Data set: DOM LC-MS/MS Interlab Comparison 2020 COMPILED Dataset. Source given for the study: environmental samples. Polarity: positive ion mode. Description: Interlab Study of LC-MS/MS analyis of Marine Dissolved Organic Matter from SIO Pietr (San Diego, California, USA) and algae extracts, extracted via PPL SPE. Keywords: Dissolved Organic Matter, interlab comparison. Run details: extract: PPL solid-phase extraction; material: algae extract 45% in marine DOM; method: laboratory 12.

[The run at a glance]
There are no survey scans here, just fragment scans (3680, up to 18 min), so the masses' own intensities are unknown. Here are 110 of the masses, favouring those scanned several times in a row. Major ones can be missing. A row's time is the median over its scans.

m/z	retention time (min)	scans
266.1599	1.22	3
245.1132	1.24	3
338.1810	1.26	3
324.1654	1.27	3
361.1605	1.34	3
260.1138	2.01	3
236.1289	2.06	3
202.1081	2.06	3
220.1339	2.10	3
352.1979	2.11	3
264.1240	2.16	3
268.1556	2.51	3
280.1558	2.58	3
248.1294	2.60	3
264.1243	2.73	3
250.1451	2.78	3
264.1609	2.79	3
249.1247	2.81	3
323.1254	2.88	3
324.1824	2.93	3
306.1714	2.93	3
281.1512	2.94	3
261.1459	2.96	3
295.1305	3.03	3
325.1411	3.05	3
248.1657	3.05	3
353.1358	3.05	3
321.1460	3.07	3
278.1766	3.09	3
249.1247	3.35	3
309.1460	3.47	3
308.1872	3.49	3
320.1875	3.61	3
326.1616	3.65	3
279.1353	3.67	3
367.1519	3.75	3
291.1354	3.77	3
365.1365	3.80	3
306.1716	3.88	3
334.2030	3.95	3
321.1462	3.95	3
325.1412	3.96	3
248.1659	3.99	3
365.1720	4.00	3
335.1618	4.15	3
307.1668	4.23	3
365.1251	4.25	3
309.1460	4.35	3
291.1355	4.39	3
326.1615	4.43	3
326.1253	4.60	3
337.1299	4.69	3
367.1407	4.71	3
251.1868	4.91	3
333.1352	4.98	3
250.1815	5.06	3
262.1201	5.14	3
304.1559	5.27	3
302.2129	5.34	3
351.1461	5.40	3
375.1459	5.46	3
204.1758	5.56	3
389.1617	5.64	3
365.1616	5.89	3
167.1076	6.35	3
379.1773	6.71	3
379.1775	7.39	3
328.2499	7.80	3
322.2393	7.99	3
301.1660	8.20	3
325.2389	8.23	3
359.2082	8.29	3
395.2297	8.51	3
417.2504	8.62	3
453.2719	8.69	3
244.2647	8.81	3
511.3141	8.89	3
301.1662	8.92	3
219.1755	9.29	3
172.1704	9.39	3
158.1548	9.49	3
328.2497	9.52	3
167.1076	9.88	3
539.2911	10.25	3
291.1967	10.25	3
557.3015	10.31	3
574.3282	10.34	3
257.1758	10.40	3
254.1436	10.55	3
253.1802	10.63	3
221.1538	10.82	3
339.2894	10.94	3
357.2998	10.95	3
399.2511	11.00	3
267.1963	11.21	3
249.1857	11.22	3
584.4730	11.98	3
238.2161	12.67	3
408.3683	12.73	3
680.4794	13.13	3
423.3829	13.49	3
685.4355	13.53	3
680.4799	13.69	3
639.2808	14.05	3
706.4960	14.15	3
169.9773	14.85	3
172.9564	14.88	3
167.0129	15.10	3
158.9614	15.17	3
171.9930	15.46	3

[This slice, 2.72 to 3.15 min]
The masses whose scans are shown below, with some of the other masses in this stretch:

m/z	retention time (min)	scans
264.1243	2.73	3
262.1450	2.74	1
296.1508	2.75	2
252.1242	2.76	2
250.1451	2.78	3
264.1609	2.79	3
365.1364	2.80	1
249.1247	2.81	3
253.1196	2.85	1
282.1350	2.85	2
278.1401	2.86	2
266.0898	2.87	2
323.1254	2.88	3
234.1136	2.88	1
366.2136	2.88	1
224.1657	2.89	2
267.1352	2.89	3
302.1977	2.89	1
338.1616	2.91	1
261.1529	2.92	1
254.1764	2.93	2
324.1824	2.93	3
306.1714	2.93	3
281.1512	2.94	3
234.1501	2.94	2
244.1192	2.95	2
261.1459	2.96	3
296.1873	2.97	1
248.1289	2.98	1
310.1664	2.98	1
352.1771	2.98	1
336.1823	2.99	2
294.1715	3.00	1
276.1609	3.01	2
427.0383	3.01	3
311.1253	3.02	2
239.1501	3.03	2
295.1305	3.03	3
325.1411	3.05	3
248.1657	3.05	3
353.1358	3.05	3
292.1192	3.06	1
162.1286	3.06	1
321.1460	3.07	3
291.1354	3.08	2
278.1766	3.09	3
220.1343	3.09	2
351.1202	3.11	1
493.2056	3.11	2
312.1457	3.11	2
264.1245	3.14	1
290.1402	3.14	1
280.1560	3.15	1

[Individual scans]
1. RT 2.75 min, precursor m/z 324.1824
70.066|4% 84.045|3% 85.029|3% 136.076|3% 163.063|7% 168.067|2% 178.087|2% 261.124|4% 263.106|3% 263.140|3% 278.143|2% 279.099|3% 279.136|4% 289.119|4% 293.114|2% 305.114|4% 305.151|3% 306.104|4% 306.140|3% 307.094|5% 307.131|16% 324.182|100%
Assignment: Peaks explained: 136.076 C8H10NO+, 85.029 C4H5O2+, 84.045 C4H6NO+, 70.066 C4H8N+. Tentative composition C17H26NO5+.

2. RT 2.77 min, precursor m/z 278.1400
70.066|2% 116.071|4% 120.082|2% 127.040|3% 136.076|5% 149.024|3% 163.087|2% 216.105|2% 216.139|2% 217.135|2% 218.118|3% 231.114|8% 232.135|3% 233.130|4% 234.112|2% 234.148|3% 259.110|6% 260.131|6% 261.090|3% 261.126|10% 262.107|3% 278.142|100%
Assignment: Precursor loses CH2O2 to 232.135, C2H4O2 to 218.118. The ion is C15H20NO4+. This scan alone may not settle the call.

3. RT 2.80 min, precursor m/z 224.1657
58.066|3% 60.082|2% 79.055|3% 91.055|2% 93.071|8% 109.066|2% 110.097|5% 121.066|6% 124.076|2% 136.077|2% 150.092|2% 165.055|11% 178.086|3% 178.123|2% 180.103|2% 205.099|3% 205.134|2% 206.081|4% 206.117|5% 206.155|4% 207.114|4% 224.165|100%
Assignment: Precursor loses H2O to 206.155, C2H6O to 178.123. Tentative composition C13H22NO2+. This scan alone may not settle the call.

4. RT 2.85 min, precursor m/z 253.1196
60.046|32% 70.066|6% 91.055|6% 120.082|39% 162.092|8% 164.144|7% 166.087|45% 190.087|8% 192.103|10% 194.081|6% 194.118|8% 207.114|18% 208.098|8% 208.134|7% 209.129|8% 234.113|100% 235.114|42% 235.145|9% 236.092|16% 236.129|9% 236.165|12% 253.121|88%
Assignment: Precursor loses CH2O2 to 207.114. Fragment formulas: 236.092 C12H14NO4+, 207.114 C11H15N2O2+, 192.103 C11H14NO2+, 166.087 C9H12NO2+, 120.082 C8H10N+, 60.046 C2H6NO+. The ion is C12H17N2O4+.

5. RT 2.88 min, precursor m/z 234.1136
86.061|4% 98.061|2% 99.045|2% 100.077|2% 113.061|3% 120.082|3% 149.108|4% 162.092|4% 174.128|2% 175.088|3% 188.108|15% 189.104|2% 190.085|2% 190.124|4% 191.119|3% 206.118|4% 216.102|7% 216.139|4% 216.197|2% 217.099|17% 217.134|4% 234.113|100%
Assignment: Precursor loses H2O to 216.102, CO2 to 190.124, CH2O2 to 188.108. Fragment formulas: 216.102 C13H14NO2+, 188.108 C12H14NO+. The ion is C13H16NO3+.

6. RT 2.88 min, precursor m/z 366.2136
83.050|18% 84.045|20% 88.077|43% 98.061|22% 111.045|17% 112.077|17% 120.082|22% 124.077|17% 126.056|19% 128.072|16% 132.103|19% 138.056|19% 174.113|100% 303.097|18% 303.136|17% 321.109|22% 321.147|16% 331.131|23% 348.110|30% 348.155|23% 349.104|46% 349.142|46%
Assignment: Peaks explained: 174.113 C8H16NO3+, 120.082 C8H10N+, 98.061 C5H8NO+, 88.077 C4H10NO+. C16H32NO8+; most likely C16H31NO8 as [M+H]+. No structure assigned.

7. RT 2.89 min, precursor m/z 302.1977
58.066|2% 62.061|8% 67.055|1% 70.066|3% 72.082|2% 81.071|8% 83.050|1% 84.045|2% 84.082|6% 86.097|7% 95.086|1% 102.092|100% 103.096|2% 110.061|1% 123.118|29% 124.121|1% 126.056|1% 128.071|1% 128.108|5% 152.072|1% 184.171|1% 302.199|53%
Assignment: Tentatively CC1(C)CC(OC(=O)CCC(=O)O)CC(C)(C)N1CCO (C15H27NO5, [M+H]+).
Ranked candidates for C15H27NO5 [M+H]+: 63% CC1(C)CC(OC(=O)CCC(=O)O)CC(C)(C)N1CCO; 5% CC1(C)CC(O)CC(C)(C)N1CCOC(=O)CCC(=O)O; 4% CCON1C(C)(C)CC(OC(=O)CCC(=O)O)CC1(C)C; 3% CC(O)N1C(C)(C)CC(OC(=O)CCC(=O)O)CC1(C)C; 25% something else

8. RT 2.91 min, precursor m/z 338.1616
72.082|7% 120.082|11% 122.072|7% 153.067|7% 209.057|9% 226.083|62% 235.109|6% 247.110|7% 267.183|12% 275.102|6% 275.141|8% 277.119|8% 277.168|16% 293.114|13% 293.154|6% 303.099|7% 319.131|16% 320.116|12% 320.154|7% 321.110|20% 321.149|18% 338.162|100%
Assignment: Low-mass fragments fit 120.082 C8H10N+, 72.082 C4H10N+. Possible markers: 120.082 (phenylalanine immonium).

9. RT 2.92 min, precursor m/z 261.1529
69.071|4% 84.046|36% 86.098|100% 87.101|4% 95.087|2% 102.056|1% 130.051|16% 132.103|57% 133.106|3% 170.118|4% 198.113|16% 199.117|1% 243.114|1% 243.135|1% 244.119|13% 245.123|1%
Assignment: No confident match or formula.

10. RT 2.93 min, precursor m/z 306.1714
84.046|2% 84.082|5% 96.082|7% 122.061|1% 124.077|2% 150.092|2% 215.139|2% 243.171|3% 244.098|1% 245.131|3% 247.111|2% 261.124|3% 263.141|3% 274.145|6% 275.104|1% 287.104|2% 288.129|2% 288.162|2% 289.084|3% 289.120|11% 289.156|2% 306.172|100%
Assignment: Precursor loses H2O to 288.162, CH4O to 274.145. The ion is C17H24NO4+. This scan alone may not settle the call.

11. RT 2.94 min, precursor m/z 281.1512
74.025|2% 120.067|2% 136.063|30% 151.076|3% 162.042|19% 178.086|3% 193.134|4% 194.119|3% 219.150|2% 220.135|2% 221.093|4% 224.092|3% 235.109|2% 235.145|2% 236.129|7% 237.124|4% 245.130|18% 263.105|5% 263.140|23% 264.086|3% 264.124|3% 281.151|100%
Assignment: Precursor loses H2O to 263.140, 2 H2O to 245.130, CH3NO to 236.129. Fragments: 263.140 C14H19N2O3+, 245.130 C14H17N2O2+. Tentative composition C14H21N2O4+.

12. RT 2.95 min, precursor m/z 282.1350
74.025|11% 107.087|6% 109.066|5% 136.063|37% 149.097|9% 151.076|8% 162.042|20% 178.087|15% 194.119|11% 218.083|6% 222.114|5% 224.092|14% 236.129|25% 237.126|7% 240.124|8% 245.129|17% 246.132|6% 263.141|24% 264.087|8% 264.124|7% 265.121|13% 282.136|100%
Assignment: Precursor loses H2O to 264.124, C2H2O to 240.124, CH2O2 to 236.129, C2H4O2 to 222.114. C14H20NO5+; most likely C14H19NO5 as [M+H]+. No structure assigned.

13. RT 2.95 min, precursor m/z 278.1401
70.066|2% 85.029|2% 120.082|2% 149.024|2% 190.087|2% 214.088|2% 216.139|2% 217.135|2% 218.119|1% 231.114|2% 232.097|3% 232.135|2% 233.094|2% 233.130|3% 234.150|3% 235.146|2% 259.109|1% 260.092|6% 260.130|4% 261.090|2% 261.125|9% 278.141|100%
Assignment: Precursor loses H2O to 260.130, CO2 to 234.150, CH2O2 to 232.135, C2H4O2 to 218.119. Assigned ions: 260.130 C15H18NO3+, 232.097 C13H14NO3+. C15H20NO4+; most likely C15H19NO4 as [M+H]+. No structure assigned.

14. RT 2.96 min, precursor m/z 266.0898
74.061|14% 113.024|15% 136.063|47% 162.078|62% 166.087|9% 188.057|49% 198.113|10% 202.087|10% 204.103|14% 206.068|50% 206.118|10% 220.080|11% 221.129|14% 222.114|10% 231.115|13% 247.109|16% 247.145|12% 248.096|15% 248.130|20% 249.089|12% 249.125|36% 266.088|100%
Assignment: Precursor loses C2H4O2 to 206.068. C10H12N5O4+; most likely C10H11N5O4 as [M+H]+. No structure assigned. This scan alone may not settle the call.

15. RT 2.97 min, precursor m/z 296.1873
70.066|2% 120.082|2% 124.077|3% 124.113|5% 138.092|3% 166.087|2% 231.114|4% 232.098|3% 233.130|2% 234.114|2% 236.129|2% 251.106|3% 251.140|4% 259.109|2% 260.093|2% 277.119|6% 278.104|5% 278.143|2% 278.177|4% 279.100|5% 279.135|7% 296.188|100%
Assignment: Precursor loses H2O to 278.177. Tentative composition C16H26NO4+. This scan alone may not settle the call.

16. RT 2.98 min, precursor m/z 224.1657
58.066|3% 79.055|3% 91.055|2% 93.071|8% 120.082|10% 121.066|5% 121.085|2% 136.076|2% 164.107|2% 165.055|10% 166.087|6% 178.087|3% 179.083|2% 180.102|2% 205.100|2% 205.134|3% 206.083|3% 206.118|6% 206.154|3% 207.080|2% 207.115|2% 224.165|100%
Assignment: Peaks explained: 120.082 C8H10N+, 93.071 C7H9+. Tentative composition C13H22NO2+.

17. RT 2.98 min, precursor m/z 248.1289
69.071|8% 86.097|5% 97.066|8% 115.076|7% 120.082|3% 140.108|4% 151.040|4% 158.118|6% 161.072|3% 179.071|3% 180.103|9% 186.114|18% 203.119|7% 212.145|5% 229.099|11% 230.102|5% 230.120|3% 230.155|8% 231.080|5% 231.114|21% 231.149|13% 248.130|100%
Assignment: Precursor loses H2O to 230.120. Peaks explained: 180.103 C10H14NO2+, 140.108 C8H14NO+, 115.076 C6H11O2+, 97.066 C6H9O+, 86.097 C5H12N+, 69.071 C5H9+. Tentative composition C14H18NO3+.

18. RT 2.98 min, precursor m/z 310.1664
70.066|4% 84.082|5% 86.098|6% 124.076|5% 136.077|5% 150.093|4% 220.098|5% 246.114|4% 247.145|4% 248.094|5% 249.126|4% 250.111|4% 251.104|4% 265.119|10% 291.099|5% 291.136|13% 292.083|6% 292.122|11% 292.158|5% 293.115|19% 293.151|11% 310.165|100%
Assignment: Likely metal adduct ion.

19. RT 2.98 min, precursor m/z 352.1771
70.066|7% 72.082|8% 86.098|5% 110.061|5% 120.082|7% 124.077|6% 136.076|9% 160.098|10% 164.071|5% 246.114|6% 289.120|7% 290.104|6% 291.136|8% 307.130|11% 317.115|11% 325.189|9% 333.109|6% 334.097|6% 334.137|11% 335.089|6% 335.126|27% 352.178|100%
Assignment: Tentative composition C18H26NO6+. This spectrum alone may not be enough to confirm it.

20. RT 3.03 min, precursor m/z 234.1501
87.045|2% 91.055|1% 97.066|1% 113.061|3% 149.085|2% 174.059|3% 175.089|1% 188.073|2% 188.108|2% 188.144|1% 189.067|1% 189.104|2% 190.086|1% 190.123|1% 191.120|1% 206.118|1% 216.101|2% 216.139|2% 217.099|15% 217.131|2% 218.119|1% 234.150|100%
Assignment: Precursor loses H2O to 216.139, C2H6O to 188.108. Peaks explained: 218.119 C13H16NO2+, 216.139 C14H18NO+, 206.118 C12H16NO2+, 188.108 C12H14NO+, 113.061 C6H9O2+, 87.045 C4H7O2+. Tentative composition C14H20NO2+.

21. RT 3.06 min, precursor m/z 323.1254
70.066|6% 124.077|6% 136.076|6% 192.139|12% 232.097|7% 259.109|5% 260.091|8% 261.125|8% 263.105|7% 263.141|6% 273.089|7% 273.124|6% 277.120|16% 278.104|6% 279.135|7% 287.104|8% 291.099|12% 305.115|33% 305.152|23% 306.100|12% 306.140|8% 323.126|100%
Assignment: Fragments: 306.100 C15H16NO6+, 305.115 C15H17N2O5+, 277.120 C14H17N2O4+, 192.139 C12H18NO+. The ion is C15H19N2O6+.

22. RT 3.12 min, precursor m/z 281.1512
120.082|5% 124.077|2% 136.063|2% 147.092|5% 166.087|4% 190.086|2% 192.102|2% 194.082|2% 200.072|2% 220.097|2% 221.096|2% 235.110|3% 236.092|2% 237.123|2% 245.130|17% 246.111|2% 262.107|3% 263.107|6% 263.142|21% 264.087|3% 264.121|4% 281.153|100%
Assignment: C14H21N2O4+; most likely C14H20N2O4 as [M+H]+. No structure assigned.

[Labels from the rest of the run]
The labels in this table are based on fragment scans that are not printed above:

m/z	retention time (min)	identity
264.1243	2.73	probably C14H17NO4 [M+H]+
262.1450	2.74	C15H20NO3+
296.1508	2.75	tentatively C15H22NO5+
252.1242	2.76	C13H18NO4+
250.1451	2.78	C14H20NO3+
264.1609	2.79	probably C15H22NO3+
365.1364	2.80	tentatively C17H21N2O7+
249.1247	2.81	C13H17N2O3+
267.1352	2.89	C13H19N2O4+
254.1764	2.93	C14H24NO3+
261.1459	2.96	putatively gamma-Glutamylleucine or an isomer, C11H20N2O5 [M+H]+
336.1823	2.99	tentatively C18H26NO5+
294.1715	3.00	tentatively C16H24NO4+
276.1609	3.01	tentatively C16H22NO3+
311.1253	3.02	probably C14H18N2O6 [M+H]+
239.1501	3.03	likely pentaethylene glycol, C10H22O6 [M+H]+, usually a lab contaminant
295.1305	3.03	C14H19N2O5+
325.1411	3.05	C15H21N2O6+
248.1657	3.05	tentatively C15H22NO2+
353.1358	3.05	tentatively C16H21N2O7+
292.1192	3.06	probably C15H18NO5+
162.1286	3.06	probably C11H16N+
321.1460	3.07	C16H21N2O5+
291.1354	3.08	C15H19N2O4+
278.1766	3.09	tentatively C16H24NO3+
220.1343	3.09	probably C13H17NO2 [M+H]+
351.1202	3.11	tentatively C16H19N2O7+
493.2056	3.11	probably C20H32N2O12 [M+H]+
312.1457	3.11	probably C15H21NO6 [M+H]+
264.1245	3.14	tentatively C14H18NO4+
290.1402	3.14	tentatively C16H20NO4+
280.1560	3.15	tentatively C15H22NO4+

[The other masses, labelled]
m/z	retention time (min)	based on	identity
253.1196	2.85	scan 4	C12H17N2O4+
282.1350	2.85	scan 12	probably C14H19NO5 [M+H]+
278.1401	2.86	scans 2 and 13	probably C15H19NO4 [M+H]+
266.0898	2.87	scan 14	probably C10H11N5O4 [M+H]+
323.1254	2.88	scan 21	C15H19N2O6+
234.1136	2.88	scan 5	C13H16NO3+
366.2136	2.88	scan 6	probably C16H31NO8 [M+H]+
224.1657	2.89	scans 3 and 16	tentatively C13H22NO2+
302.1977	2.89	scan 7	tentatively CC1(C)CC(OC(=O)CCC(=O)O)CC(C)(C)N1CCO, C15H27NO5 [M+H]+, usually a lab contaminant
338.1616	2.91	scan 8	not assigned
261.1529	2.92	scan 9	not assigned
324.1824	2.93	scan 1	tentatively C17H26NO5+
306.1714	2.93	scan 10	probably C17H24NO4+
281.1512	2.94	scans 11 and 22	probably C14H20N2O4 [M+H]+
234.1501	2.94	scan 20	tentatively C14H20NO2+
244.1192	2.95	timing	probably [M+H-NH3]+ of the molecule that gives 261.1459 (putatively gamma-Glutamylleucine or an isomer)
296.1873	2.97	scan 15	tentatively C16H26NO4+
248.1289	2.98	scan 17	tentatively C14H18NO3+
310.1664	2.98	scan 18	probably a metal adduct ion
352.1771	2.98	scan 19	tentatively C18H26NO6+
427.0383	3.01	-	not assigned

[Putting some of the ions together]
- At 2.96 min, 2 masses probably come from one molecule, putatively gamma-Glutamylleucine or an isomer (C11H20N2O5): 261.1459 [M+H]+ and 244.1192 [M+H-NH3]+.